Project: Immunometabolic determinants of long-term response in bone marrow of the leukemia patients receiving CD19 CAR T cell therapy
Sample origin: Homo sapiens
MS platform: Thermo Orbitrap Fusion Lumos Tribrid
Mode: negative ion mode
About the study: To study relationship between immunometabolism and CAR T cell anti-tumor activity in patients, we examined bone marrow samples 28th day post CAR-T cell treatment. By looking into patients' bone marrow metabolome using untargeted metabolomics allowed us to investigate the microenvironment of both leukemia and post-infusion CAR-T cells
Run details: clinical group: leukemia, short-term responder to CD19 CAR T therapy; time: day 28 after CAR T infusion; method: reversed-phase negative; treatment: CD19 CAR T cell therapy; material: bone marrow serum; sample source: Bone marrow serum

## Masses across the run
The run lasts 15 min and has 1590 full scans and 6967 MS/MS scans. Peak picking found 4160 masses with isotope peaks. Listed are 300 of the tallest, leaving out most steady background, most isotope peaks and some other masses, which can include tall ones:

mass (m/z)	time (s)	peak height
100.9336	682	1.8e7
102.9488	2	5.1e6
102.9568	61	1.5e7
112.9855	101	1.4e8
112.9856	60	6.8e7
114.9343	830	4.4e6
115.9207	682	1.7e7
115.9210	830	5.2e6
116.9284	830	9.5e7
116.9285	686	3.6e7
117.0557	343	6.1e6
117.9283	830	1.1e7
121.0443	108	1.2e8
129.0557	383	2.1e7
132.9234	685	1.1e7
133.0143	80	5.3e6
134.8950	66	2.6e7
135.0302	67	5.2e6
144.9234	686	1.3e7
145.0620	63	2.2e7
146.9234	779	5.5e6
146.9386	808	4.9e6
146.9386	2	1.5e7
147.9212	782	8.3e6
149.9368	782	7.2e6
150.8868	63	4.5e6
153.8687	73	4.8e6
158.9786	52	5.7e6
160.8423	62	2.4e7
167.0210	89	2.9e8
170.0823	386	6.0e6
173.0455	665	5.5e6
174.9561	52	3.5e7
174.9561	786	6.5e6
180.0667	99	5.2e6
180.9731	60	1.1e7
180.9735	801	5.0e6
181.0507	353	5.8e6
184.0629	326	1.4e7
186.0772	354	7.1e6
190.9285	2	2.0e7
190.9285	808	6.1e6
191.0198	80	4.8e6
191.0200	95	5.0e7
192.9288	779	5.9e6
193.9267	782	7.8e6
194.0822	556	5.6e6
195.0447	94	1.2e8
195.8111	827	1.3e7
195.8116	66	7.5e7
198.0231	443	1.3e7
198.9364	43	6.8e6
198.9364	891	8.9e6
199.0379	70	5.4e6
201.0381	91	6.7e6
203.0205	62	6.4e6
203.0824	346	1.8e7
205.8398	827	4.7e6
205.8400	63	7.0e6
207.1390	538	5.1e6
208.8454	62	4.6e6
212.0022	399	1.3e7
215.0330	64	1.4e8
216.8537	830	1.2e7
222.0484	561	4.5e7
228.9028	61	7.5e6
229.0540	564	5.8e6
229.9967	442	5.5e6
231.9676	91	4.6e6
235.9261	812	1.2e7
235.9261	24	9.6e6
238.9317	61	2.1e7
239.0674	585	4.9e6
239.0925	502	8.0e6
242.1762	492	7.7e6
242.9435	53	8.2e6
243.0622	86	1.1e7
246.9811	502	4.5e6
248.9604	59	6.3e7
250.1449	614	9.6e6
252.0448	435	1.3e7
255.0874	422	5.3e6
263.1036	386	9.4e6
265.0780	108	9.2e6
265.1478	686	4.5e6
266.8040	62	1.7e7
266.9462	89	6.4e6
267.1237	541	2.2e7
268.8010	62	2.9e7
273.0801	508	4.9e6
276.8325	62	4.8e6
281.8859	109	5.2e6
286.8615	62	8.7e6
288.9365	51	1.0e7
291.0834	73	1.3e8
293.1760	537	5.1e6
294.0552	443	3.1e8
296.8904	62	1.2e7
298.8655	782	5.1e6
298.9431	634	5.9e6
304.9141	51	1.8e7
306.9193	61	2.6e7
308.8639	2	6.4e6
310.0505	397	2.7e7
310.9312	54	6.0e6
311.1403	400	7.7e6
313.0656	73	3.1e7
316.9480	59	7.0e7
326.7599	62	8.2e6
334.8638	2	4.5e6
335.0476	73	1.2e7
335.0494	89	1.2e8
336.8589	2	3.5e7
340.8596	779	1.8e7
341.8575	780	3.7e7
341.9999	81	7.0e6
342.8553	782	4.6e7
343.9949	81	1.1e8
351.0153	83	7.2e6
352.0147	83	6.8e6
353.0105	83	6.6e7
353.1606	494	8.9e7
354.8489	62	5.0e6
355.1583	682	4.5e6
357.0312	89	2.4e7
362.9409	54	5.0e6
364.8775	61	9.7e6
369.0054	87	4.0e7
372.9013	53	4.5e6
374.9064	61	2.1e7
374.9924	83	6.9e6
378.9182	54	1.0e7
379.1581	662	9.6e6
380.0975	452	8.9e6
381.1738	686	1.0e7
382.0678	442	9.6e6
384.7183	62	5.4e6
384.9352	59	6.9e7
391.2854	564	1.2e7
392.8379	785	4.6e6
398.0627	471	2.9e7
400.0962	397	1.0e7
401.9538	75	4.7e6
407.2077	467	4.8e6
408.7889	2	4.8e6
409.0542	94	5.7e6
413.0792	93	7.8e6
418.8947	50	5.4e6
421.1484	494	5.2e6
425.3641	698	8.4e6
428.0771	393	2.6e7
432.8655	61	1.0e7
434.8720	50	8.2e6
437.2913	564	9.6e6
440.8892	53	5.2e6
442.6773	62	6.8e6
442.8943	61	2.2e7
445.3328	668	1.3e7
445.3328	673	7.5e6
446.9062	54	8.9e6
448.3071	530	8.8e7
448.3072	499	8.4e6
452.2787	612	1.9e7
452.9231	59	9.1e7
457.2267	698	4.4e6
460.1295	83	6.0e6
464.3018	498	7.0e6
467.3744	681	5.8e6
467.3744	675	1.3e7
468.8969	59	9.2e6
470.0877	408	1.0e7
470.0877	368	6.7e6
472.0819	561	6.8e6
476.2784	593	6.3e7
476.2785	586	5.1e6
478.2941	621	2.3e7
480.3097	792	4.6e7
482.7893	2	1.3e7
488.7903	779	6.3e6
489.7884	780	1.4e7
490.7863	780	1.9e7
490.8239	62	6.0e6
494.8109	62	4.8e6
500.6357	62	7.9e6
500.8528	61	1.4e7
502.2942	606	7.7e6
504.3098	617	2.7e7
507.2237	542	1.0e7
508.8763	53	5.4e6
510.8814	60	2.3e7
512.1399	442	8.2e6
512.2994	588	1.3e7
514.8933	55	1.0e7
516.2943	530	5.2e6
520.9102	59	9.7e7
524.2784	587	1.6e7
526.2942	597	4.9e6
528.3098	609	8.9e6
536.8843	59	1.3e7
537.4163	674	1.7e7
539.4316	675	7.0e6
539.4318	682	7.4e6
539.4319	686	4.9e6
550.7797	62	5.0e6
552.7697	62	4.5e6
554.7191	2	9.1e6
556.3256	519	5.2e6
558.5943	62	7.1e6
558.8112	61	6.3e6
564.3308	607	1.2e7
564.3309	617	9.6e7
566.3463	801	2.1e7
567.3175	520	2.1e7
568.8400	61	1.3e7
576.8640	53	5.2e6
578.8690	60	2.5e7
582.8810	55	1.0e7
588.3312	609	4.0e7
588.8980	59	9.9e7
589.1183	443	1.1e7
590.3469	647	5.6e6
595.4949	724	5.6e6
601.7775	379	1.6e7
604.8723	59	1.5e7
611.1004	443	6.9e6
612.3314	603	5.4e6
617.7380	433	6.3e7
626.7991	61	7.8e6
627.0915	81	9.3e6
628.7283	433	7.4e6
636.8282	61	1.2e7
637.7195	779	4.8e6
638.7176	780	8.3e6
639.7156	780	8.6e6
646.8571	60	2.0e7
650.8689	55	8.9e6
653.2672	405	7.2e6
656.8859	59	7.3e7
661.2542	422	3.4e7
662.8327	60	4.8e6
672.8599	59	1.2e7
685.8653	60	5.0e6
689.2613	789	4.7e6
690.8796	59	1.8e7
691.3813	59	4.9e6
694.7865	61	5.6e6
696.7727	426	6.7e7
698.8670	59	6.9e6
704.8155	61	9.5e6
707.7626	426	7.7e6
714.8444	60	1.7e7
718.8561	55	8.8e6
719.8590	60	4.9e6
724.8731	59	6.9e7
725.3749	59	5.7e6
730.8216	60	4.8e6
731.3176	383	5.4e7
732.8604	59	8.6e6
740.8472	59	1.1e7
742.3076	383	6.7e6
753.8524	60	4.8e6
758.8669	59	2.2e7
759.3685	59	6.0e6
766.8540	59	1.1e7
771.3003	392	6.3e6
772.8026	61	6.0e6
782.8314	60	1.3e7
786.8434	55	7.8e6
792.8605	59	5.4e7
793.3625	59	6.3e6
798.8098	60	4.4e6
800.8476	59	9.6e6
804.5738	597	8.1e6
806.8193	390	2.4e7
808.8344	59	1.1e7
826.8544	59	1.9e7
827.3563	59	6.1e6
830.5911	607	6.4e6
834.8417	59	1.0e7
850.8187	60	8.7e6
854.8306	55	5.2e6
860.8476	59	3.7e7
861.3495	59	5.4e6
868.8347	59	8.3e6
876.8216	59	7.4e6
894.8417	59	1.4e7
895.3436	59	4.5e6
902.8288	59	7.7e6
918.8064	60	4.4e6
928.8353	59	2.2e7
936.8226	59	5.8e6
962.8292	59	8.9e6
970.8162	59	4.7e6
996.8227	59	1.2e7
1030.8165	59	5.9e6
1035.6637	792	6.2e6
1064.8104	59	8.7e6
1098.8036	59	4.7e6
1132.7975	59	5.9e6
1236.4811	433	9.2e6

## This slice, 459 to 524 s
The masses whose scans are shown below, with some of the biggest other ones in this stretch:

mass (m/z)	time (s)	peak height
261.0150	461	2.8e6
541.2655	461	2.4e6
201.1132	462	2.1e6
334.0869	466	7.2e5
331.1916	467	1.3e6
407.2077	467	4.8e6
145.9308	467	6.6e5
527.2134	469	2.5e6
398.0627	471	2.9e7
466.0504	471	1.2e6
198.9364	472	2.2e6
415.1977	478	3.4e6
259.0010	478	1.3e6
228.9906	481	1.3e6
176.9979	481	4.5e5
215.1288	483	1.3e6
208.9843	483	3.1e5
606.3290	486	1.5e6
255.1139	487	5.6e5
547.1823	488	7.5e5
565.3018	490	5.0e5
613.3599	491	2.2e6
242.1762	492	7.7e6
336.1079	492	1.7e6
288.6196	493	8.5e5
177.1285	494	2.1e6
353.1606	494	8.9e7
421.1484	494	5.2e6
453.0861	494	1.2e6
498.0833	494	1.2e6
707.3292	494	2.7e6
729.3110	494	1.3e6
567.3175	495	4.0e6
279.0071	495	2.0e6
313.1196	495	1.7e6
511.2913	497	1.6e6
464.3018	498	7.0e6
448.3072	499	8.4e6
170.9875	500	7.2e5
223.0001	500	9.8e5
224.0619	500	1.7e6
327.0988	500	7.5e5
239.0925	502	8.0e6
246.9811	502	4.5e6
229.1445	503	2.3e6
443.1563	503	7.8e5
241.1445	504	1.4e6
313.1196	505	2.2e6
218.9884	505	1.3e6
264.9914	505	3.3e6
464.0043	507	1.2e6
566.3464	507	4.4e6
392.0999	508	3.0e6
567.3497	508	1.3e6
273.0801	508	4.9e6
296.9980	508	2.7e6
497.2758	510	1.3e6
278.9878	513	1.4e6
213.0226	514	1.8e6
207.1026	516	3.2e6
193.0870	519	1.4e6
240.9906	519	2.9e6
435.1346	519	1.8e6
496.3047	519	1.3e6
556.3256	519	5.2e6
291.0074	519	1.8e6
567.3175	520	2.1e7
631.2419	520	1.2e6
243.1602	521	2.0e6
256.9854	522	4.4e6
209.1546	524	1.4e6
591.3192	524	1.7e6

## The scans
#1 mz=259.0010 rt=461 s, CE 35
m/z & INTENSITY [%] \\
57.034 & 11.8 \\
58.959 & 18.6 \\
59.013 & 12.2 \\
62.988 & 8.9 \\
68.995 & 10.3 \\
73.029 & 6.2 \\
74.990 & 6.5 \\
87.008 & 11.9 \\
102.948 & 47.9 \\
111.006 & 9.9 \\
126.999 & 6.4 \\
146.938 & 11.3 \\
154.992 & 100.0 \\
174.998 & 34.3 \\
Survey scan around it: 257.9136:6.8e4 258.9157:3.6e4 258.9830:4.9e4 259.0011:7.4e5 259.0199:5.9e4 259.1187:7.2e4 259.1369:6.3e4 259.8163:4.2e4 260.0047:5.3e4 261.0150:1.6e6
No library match. Formula: undetermined.

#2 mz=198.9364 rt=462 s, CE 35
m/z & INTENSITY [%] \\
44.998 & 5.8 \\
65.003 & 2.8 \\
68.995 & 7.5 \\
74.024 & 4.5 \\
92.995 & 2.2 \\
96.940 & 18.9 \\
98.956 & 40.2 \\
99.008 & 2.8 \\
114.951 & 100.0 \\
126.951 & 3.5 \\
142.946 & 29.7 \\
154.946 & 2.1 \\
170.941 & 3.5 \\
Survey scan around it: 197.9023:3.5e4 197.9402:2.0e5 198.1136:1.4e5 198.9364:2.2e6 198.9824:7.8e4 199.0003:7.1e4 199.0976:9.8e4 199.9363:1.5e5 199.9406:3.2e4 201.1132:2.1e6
Reads as inorganic or metal-containing ion. Estimated probability 0.80.

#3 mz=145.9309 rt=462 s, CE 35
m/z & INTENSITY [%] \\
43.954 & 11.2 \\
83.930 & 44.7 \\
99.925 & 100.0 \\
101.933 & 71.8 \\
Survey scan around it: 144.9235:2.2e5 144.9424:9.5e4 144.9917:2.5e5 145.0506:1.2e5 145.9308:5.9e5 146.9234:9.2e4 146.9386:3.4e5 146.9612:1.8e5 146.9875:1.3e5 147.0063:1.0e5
Reads as inorganic or metal-containing ion. Estimated probability 0.80.

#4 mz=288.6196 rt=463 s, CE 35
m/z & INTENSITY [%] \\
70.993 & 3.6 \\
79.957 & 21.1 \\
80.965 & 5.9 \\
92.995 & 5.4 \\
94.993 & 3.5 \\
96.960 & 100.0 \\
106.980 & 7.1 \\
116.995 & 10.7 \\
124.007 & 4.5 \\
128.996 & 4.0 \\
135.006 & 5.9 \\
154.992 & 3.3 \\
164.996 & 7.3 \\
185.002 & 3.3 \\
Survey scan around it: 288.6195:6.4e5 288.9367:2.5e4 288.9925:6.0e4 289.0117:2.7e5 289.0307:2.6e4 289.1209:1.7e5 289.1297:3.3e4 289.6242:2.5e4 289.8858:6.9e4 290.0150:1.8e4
Reads as inorganic or metal-containing ion. Estimated probability 0.80.

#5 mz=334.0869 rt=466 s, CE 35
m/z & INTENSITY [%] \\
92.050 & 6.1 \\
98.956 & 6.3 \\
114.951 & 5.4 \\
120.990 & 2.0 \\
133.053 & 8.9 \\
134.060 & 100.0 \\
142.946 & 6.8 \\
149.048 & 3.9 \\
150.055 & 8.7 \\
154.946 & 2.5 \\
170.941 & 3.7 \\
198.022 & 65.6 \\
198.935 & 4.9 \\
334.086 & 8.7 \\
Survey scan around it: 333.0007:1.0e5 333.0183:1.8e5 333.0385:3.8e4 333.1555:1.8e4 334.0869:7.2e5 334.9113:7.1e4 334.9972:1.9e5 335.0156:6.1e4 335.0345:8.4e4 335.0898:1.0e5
Likely formula C15H17N3O4S ([M-H]-, ion C15H16N3O4S-). Estimated probability 0.74.
Ranked candidates for C15H17N3O4S [M-H]-:
N-[4-[(4-methoxyanilino)sulfamoyl]phenyl]acetamide, COc1ccc(NNS(=O)(=O)c2ccc(NC(C)=O)cc2)cc1, p=0.16
not listed, p=0.84
Annotated peaks:
92.050 C6H6N-
134.060 C8H8NO-
150.055 C8H8NO2- loss of C7H8N2O2S
198.022 C8H8NO3S- loss of C7H8N2O
334.086 C15H16N3O4S- precursor

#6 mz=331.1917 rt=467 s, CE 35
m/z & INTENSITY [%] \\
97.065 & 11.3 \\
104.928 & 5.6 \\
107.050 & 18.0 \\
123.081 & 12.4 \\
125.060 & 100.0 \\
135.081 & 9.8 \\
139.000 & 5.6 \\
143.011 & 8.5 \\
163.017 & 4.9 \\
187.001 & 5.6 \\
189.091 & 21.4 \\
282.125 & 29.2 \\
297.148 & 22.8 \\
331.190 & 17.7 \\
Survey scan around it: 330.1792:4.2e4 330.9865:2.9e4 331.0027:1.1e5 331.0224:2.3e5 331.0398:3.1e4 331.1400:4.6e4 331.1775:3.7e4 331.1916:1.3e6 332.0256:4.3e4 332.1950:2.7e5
Ion formula C20H27O4-; adduct and structure open. Estimated probability 0.99. Likely class: Steroids and steroid derivatives.
Annotated peaks:
97.065 C6H9O-
107.050 C7H7O-
123.081 C8H11O-
125.060 C7H9O2-
135.081 C9H11O- loss of C11H16O3
189.091 C12H13O2- loss of C8H14O2
297.148 C19H21O3-
331.190 C20H27O4- precursor

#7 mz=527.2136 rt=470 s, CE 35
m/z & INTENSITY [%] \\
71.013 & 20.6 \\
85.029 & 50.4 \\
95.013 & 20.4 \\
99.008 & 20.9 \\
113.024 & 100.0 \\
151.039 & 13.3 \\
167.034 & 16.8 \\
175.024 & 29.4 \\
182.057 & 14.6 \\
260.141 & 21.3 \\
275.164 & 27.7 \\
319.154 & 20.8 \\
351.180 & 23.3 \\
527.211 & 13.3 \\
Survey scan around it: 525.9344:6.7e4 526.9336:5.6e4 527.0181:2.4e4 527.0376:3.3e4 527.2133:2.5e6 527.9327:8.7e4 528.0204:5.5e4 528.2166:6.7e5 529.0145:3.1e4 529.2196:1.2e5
Likely formula C25H36O12 ([M-H]-, ion C25H35O12-). Estimated probability 0.99.
Annotated peaks:
71.013 C3H3O2-
85.029 C4H5O2-
95.013 C5H3O2-
99.008 C4H3O3-
113.024 C5H5O3-
151.039 C8H7O3-
167.034 C8H7O4-
175.024 C6H7O6-
182.057 C9H10O4-•
260.141 C16H20O3-•
275.164 C17H23O3-
319.154 C18H23O5-
351.180 C19H27O6- loss of C6H8O6
527.211 C25H35O12- precursor

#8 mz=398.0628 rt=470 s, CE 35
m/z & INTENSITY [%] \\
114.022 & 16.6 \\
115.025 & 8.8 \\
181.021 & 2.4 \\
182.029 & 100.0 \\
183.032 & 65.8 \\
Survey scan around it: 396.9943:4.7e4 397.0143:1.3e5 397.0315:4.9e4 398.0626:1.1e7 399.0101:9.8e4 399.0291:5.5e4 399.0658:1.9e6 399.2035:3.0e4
[M-H]- of C16H15F2N3O5S; best candidate, uncertain: COc1ccnc(CS(=O)(=O)c2nc3ccc(OC(F)F)cc3[nH]2)c1OC. Estimated probability 0.60.
Ranked candidates for C16H15F2N3O5S [M-H]-:
COc1ccnc(CS(=O)(=O)c2nc3ccc(OC(F)F)cc3[nH]2)c1OC, p=0.60
COc1cc[n+]([O-])c(CS(=O)c2nc3ccc(OC(F)F)cc3[nH]2)c1OC, p=0.06
not listed, p=0.34
Annotated peaks:
182.029 C5H9FNO3S-

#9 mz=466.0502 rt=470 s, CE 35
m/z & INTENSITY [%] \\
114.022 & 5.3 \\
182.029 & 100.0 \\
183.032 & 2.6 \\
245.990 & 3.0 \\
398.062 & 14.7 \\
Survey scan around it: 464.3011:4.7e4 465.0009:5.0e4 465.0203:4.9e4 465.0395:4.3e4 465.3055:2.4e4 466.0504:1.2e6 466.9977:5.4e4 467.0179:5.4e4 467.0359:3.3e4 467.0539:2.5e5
Elutes with scan 8, and together they fit one molecule, C16H15F2N3O5S, as [M-H]- there and [M-H+HCOONa]- here. [M-H+HCOONa]- of C16H15F2N3O5S, probably COc1ccnc(CS(=O)(=O)c2nc3ccc(OC(F)F)cc3[nH]2)c1OC. This ion alone may not settle the call. Estimated probability 0.75.
Annotated peaks:
398.062 C16H14F2N3O5S- loss of CHNaO2

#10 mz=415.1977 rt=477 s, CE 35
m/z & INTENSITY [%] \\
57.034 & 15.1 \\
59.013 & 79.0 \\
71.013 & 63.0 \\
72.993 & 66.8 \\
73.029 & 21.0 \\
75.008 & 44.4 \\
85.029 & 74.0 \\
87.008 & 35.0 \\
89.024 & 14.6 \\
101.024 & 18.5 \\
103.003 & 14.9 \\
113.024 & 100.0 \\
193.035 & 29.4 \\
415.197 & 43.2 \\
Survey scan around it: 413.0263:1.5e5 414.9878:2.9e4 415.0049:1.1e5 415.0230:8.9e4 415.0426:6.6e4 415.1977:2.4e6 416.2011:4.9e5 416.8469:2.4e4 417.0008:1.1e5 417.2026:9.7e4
Likely formula C20H32O9 ([M-H]-, ion C20H31O9-). Estimated probability 0.98.
Annotated peaks:
57.034 C3H5O-
59.013 C2H3O2-
71.013 C3H3O2-
72.993 C2HO3-
73.029 C3H5O2-
75.008 C2H3O3-
85.029 C4H5O2-
87.008 C3H3O3-
89.024 C3H5O3-
101.024 C4H5O3-
103.003 C3H3O4-
113.024 C5H5O3-
193.035 C6H9O7-
415.197 C20H31O9- precursor

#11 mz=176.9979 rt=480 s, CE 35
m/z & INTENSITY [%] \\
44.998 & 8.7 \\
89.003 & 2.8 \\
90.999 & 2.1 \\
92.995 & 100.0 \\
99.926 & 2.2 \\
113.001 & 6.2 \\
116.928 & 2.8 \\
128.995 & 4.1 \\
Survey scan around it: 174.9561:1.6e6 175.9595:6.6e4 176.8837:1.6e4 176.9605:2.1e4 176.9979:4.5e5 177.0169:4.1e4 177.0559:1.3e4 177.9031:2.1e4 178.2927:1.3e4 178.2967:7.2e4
Ion formula C4H2F5O2-; adduct and structure open. Estimated probability 0.99.
Annotated peaks:
44.998 CHO2- loss of C3HF5
92.995 C3F3- loss of CH2F2O2
113.001 C3HF4- loss of CHFO2
128.995 C3HF4O- loss of CHFO

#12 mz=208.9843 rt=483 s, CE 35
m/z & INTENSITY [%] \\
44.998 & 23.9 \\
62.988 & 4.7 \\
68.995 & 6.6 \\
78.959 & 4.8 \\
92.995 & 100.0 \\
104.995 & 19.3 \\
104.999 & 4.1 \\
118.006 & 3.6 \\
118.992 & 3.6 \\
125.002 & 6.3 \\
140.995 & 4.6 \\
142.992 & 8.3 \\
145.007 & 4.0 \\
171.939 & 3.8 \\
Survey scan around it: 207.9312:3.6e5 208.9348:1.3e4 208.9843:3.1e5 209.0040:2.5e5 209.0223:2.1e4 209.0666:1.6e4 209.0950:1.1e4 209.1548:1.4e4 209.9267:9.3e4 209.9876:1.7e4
Likely formula C5HF7O ([M-H]-, ion C5F7O-). Estimated probability 0.77. The spectrum may be mixed.
Annotated peaks:
68.995 CF3- loss of C4F4O
92.995 C3F3- loss of C2F4O
104.995 C4F3- loss of CF4O
142.992 C4F5- loss of CF2O

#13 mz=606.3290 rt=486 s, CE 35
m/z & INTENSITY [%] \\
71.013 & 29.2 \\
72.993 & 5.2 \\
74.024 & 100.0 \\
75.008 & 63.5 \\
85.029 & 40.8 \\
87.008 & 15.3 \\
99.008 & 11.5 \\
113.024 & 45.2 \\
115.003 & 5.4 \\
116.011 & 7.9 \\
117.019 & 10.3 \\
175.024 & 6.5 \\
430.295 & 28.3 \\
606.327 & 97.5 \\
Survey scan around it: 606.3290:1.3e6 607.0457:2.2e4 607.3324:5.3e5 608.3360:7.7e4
Likely formula C32H49NO10 ([M-H]-, ion C32H48NO10-). Estimated probability 0.94. Likely class: Steroids and steroid derivatives.
Ranked candidates for C32H49NO10 [M-H]-:
CC(CCC(=O)NCC(=O)O)C1CCC2C3CC=C4CC(OC5OC(C(=O)O)C(O)C(O)C5O)CCC4(C)C3CCC12C (in silico), p=0.17
not listed, p=0.83
Annotated peaks:
71.013 C3H3O2-
72.993 C2HO3-
74.024 C2H4NO2-
75.008 C2H3O3-
85.029 C4H5O2-
87.008 C3H3O3-
99.008 C4H3O3-
113.024 C5H5O3-
115.003 C4H3O4-
117.019 C4H5O4-
175.024 C6H7O6-
430.295 C26H40NO4- loss of C6H8O6
606.327 C32H48NO10- precursor

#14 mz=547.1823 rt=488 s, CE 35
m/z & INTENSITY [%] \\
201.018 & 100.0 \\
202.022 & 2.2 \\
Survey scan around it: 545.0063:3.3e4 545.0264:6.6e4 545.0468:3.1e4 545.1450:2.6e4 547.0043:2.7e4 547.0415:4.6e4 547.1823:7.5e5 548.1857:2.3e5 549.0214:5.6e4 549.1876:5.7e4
Ion formula probably C27H31O12-. Estimated probability 0.53.

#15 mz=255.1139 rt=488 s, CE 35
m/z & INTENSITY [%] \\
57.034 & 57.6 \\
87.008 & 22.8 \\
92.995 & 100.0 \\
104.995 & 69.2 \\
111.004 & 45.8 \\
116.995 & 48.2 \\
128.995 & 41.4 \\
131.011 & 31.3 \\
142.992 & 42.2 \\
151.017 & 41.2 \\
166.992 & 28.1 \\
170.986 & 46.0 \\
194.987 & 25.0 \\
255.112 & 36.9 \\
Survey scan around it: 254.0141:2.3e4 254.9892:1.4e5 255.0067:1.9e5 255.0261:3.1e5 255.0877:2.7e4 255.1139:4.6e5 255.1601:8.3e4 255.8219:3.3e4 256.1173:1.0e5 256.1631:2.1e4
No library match. Formula: undetermined. The spectrum may be mixed.

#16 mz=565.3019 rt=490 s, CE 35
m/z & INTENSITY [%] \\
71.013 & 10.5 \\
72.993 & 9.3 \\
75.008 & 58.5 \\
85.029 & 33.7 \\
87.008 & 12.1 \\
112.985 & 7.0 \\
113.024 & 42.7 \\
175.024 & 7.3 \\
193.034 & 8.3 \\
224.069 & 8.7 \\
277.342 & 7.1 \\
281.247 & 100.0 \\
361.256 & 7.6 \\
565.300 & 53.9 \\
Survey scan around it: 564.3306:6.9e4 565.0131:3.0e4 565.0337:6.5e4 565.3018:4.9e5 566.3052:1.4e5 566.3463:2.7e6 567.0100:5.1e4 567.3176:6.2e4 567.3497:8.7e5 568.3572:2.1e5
Likely formula C30H46O10 ([M-H]-, ion C30H45O10-). Estimated probability 0.92. Likely class: Steroids and steroid derivatives.
Annotated peaks:
71.013 C3H3O2-
72.993 C2HO3-
75.008 C2H3O3-
85.029 C4H5O2-
87.008 C3H3O3-
113.024 C5H5O3-
175.024 C6H7O6-
193.034 C6H9O7-
281.247 C18H33O2-
565.300 C30H45O10- precursor

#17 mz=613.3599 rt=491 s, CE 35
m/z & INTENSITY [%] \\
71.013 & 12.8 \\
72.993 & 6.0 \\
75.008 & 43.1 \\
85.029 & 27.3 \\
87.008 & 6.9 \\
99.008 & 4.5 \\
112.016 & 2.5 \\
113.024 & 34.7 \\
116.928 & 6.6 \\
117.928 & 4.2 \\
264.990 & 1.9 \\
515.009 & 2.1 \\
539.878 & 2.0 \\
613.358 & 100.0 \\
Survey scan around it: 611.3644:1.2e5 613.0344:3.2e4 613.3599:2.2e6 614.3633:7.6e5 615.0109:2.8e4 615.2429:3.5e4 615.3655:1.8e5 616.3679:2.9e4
Ion formula probably C32H53O11-. Estimated probability 0.88.
Annotated peaks:
71.013 C3H3O2-
72.993 C2HO3-
75.008 C2H3O3-
85.029 C4H5O2-
87.008 C3H3O3-
99.008 C4H3O3-
113.024 C5H5O3-
613.358 C32H53O11- precursor

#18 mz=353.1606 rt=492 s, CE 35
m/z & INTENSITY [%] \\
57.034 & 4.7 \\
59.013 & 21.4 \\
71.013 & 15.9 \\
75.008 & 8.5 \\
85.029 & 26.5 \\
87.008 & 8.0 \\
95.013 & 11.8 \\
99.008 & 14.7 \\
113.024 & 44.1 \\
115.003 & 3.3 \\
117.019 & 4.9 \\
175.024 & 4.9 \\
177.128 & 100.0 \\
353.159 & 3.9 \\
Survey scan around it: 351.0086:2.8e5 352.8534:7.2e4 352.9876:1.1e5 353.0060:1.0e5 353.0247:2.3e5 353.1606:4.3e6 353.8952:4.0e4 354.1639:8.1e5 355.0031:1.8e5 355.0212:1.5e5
Ion formula C18H25O7-; adduct and structure open. Estimated probability 1.00.
Annotated peaks:
57.034 C3H5O-
59.013 C2H3O2-
71.013 C3H3O2-
75.008 C2H3O3-
85.029 C4H5O2-
87.008 C3H3O3-
95.013 C5H3O2-
99.008 C4H3O3-
113.024 C5H5O3-
117.019 C4H5O4-
175.024 C6H7O6- loss of C12H18O
177.128 C12H17O- loss of C6H8O6
353.159 C18H25O7- precursor

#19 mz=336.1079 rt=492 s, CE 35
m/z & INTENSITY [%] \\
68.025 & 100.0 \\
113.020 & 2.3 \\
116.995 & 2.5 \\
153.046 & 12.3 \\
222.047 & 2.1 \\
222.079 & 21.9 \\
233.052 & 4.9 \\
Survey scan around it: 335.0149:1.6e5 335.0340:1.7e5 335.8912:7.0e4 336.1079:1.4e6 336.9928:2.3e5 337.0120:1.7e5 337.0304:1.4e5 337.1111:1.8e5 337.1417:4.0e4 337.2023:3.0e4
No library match. Formula: undetermined.

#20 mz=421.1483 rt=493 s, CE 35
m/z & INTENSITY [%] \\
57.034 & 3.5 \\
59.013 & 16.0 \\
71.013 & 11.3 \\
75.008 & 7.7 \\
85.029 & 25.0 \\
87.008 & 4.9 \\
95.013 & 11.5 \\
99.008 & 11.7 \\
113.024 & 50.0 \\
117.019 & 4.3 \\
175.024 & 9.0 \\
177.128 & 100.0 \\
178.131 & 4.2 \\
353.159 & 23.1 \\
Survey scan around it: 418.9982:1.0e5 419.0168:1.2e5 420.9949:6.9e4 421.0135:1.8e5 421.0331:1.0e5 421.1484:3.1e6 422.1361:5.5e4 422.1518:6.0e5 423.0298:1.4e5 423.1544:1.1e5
Appears at about the same time as scan 18, and together they fit one molecule, C18H26O7, as [M-H]- there and [M-H+HCOONa]- here. That would make the ion C19H26NaO9-.
Annotated peaks:
59.013 C2H3O2-
71.013 C3H3O2-
75.008 C2H3O3-
85.029 C4H5O2-
87.008 C3H3O3-
95.013 C5H3O2-
99.008 C4H3O3-
113.024 C5H5O3-
117.019 C4H5O4-
175.024 C6H7O6-
177.128 C12H17O-
353.159 C18H25O7- loss of CHNaO2

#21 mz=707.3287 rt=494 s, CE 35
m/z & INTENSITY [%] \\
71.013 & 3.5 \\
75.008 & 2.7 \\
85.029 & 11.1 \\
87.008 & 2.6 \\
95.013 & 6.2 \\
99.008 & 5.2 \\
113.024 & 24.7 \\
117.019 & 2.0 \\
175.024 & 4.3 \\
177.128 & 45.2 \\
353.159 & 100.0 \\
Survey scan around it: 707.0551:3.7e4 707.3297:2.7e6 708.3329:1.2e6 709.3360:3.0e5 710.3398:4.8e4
Comes out with scan 20, and together they fit one molecule, C18H26O7, as [M-H+HCOONa]- there and [2M-H]- here. So this ion is probably C36H51O14-.
Annotated peaks:
85.029 C4H5O2-
95.013 C5H3O2-
99.008 C4H3O3-
113.024 C5H5O3-
175.024 C6H7O6-
177.128 C12H17O-
353.159 C18H25O7-

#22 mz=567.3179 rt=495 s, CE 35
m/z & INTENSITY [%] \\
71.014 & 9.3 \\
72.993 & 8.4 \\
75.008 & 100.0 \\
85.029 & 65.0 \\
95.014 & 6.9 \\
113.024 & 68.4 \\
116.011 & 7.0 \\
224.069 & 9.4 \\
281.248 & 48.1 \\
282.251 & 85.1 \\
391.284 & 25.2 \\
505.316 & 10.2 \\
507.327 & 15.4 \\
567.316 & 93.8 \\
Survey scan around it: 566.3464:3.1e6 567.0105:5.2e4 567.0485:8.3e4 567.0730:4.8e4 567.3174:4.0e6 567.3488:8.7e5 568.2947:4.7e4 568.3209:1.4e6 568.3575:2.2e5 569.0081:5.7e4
Likely formula C30H48O10 ([M-H]-, ion C30H47O10-). Estimated probability 0.92. Likely class: Steroids and steroid derivatives.
Ranked candidates for C30H48O10 [M-H]-:
CC(CCC(=O)O)C1CCC2C3C(O)CC4CC(OC5OC(C(=O)O)C(O)C(O)C5O)CCC4(C)C3CCC12C, p=0.10
hyodeoxycholate 6-O-(beta-glucuronate), CC(CCC(=O)O)C1CCC2C3CC(OC4OC(C(=O)O)C(O)C(O)C4O)C4CC(O)CCC4(C)C3CCC12C, p=0.07
deoxycholic acid 3-glucuronide, CC(CCC(=O)O)C1CCC2C3CCC4CC(OC5OC(C(=O)O)C(O)C(O)C5O)CCC4(C)C3CC(O)C12C, p=0.03
not listed, p=0.80
Annotated peaks:
71.014 C3H3O2-
72.993 C2HO3-
75.008 C2H3O3-
85.029 C4H5O2-
95.014 C5H3O2-
113.024 C5H5O3-
281.248 C18H33O2-
567.316 C30H47O10- precursor

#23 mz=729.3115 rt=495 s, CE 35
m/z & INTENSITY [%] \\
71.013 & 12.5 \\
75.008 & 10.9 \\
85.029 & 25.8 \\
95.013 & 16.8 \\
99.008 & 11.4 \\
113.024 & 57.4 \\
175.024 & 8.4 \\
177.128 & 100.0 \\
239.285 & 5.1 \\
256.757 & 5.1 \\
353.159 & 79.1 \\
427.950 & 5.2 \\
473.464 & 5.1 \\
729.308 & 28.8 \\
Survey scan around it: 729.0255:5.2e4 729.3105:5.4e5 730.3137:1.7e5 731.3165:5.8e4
Appears at about the same time as scan 20, and the two masses fit one molecule, C18H26O7, as [M-H+HCOONa]- there and [2M+Na-2H]- here. So this ion is probably C36H50NaO14-.
Annotated peaks:
71.013 C3H3O2-
75.008 C2H3O3-
85.029 C4H5O2-
95.013 C5H3O2-
99.008 C4H3O3-
113.024 C5H5O3-
175.024 C6H7O6-
177.128 C12H17O-
353.159 C18H25O7-
729.308 C36H50NaO14- precursor

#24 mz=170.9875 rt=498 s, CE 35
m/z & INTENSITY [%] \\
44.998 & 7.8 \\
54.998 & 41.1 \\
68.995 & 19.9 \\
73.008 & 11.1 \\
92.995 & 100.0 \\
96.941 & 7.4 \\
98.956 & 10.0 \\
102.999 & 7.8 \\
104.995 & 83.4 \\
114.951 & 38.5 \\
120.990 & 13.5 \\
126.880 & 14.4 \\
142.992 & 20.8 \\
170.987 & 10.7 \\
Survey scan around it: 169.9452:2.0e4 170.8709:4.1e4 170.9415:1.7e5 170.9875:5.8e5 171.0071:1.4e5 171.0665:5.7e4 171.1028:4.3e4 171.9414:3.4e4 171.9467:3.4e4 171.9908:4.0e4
Ion formula probably C5F5O-. This spectrum alone may not be enough to confirm it. Estimated probability 0.68.
Annotated peaks:
54.998 C3F- loss of C2F4O
68.995 CF3- loss of C4F2O
92.995 C3F3- loss of C2F2O
104.995 C4F3- loss of CF2O
120.990 C4F3O- loss of CF2
142.992 C4F5- loss of CO
170.987 C5F5O- precursor

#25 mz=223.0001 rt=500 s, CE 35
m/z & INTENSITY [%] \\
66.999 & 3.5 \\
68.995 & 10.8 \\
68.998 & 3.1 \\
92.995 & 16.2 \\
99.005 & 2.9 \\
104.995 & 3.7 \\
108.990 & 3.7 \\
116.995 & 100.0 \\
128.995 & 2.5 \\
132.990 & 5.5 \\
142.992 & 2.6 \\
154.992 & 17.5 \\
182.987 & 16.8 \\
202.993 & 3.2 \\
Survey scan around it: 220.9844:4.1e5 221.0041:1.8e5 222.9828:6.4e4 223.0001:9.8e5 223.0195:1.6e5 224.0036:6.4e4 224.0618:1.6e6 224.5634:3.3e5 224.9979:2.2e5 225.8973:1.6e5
Ion formula C6H2F7O-; adduct and structure open. Estimated probability 0.98.
Annotated peaks:
68.995 CF3- loss of C5H2F4O
92.995 C3F3- loss of C3H2F4O
116.995 C5F3-
154.992 C5F5- loss of CH2F2O

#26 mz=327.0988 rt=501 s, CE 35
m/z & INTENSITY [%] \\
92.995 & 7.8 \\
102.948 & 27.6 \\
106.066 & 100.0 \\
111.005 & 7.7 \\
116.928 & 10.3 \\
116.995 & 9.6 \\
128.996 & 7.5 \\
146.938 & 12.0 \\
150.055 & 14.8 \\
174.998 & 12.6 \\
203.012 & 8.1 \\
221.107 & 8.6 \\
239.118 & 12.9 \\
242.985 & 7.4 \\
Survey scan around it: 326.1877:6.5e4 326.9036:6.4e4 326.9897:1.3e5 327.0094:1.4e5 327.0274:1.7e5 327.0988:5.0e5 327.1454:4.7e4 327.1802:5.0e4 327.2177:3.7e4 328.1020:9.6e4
Likely formula C17H16N2O5 ([M-H]-, ion C17H15N2O5-). Estimated probability 0.93.
Annotated peaks:
106.066 C7H8N-
150.055 C8H8NO2- loss of C9H7NO3
221.107 C15H13N2- loss of C2H2O5
239.118 C15H15N2O- loss of C2O4

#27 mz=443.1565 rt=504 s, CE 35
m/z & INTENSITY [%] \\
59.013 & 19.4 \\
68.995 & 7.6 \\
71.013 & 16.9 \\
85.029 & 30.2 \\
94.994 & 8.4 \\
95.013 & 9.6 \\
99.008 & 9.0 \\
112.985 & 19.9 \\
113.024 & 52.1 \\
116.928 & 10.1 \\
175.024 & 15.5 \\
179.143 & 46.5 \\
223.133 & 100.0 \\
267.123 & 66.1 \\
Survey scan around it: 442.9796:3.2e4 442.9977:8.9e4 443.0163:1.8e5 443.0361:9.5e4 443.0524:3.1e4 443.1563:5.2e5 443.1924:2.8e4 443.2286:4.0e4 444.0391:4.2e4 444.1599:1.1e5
Likely formula C20H28O11 ([M-H]-, ion C20H27O11-). Estimated probability 0.92.
Ranked candidates for C20H28O11 [M-H]-:
CC12CCC(C(=O)OC3OC(C(=O)O)C(O)C(O)C3O)C(CCC(=O)O)C1CCC2=O, p=0.10
CCCCCc1oc(CCC(=O)OC2OC(C(=O)O)C(O)C(O)C2O)c(C(=O)O)c1C (in silico), p=0.03
not listed, p=0.87
Annotated peaks:
59.013 C2H3O2-
71.013 C3H3O2-
85.029 C4H5O2-
95.013 C5H3O2-
99.008 C4H3O3-
113.024 C5H5O3-
175.024 C6H7O6-
179.143 C12H19O-
223.133 C13H19O3-
267.123 C14H19O5- loss of C6H8O6

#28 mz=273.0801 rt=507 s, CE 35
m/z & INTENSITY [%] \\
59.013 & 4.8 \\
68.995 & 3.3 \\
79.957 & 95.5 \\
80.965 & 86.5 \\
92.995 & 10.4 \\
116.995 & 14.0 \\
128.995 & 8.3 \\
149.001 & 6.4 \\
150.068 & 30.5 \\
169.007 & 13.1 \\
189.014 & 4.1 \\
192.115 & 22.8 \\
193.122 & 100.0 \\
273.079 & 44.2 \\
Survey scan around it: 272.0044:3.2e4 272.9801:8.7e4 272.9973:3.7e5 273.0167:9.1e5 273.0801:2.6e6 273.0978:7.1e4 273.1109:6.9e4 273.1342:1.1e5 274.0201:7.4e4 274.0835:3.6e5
Likely formula C12H18O5S ([M-H]-, ion C12H17O5S-). Estimated probability 0.99.
Ranked candidates for C12H18O5S [M-H]-:
[4-hydroxy-3,5-di(propan-2-yl)phenyl] hydrogen sulfate, CC(C)c1cc(OS(=O)(=O)O)cc(C(C)C)c1O, p=0.09
CC(C)c1cc(OS(=O)(=O)O)c(C(C)C)cc1O (in silico), p=0.05
CC(C)c1cc(O)cc(C(C)C)c1OS(=O)(=O)O (in silico), p=0.03
not listed, p=0.83
Annotated peaks:
59.013 C2H3O2-
80.965 HO3S- loss of C12H16O2
150.068 C9H10O2-•
192.115 C12H16O2-•
193.122 C12H17O2- loss of SO3
273.079 C12H17O5S- precursor

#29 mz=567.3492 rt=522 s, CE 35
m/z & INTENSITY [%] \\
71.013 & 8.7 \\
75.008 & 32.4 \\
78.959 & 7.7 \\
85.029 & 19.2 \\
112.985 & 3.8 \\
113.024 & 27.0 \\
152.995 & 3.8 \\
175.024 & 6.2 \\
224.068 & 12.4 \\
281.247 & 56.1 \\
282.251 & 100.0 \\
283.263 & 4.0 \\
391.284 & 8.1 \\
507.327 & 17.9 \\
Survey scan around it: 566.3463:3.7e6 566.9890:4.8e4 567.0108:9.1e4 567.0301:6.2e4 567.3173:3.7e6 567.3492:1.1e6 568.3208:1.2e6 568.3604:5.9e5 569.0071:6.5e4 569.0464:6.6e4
Ion formula C27H53NO9P-; adduct and structure open. The selected precursor is its M+1 isotope peak. Estimated probability 0.97. The spectrum may be mixed.

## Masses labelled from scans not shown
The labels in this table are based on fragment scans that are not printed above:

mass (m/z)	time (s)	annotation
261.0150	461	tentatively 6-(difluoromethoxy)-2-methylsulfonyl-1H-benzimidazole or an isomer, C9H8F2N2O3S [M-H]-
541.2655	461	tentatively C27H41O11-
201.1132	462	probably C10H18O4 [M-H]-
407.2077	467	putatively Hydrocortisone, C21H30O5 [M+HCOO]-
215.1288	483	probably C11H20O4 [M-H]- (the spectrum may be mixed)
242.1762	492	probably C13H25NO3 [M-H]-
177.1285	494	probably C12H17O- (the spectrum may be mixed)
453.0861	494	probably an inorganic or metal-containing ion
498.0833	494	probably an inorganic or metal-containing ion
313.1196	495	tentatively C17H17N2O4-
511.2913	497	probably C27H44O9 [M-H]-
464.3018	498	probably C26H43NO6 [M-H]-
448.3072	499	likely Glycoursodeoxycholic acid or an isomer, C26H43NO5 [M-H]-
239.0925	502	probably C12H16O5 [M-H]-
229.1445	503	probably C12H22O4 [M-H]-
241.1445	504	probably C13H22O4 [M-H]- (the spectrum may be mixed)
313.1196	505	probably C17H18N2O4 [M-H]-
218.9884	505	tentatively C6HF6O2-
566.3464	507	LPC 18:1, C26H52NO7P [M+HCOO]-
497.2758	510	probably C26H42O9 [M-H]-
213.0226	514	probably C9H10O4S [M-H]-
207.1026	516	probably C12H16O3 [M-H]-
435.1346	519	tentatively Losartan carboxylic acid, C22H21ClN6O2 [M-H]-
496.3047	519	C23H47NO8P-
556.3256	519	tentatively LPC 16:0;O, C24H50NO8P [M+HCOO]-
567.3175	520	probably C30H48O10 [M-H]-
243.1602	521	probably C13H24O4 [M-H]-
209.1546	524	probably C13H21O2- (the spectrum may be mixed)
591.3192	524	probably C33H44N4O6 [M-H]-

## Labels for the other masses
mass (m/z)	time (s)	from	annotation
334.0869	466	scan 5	probably C15H17N3O4S [M-H]-
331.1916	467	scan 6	C20H27O4-
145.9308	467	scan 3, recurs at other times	probably an inorganic or metal-containing ion (perhaps background, or a peak's tail)
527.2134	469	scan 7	probably C25H36O12 [M-H]-
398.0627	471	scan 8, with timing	probably [M-H]- of the molecule that gives 466.0504 (C16H15F2N3O5S)
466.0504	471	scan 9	likely COc1ccnc(CS(=O)(=O)c2nc3ccc(OC(F)F)cc3[nH]2)c1OC, C16H15F2N3O5S [M-H+HCOONa]-
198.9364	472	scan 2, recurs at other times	probably an inorganic or metal-containing ion (perhaps background, or a peak's tail)
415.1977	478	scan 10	probably C20H32O9 [M-H]-
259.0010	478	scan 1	unlabelled
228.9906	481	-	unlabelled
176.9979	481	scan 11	C4H2F5O2-
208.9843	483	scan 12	probably C5HF7O [M-H]- (the spectrum may be mixed)
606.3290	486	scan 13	probably C32H49NO10 [M-H]-
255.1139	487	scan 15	unlabelled
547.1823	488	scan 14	tentatively C27H31O12-
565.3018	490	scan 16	probably C30H46O10 [M-H]-
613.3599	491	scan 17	tentatively C32H53O11-
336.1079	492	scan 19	unlabelled
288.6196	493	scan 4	probably an inorganic or metal-containing ion
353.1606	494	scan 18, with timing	probably [M-H]- of the molecule that gives 421.1484 (C18H26O7)
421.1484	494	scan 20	probably C18H26O7 [M-H+HCOONa]-
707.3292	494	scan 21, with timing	probably [2M-H]- of the molecule that gives 421.1484 (C18H26O7)
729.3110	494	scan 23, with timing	probably [2M+Na-2H]- of the molecule that gives 421.1484 (C18H26O7)
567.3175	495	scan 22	probably C30H48O10 [M-H]-
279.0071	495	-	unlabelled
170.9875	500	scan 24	tentatively C5F5O-
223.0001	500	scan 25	C6H2F7O-
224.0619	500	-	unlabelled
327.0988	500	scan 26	probably C17H16N2O5 [M-H]-
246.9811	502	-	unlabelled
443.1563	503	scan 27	probably C20H28O11 [M-H]-
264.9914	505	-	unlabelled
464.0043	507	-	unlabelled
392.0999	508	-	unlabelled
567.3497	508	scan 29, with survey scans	probably an isotope peak of 566.3464
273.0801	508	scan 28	probably C12H18O5S [M-H]-
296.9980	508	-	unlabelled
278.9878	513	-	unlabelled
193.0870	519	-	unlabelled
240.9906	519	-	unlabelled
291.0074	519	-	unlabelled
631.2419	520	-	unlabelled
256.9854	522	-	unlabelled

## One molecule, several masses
- At 471 s, 2 masses probably come from one molecule, likely COc1ccnc(CS(=O)(=O)c2nc3ccc(OC(F)F)cc3[nH]2)c1OC (C16H15F2N3O5S): 466.0504 [M-H+HCOONa]- and 398.0627 [M-H]-.
- At 494 s, 4 masses probably come from one molecule, C18H26O7: 421.1484 [M-H+HCOONa]-, 353.1606 [M-H]-, 707.3292 [2M-H]- and 729.3110 [2M+Na-2H]-.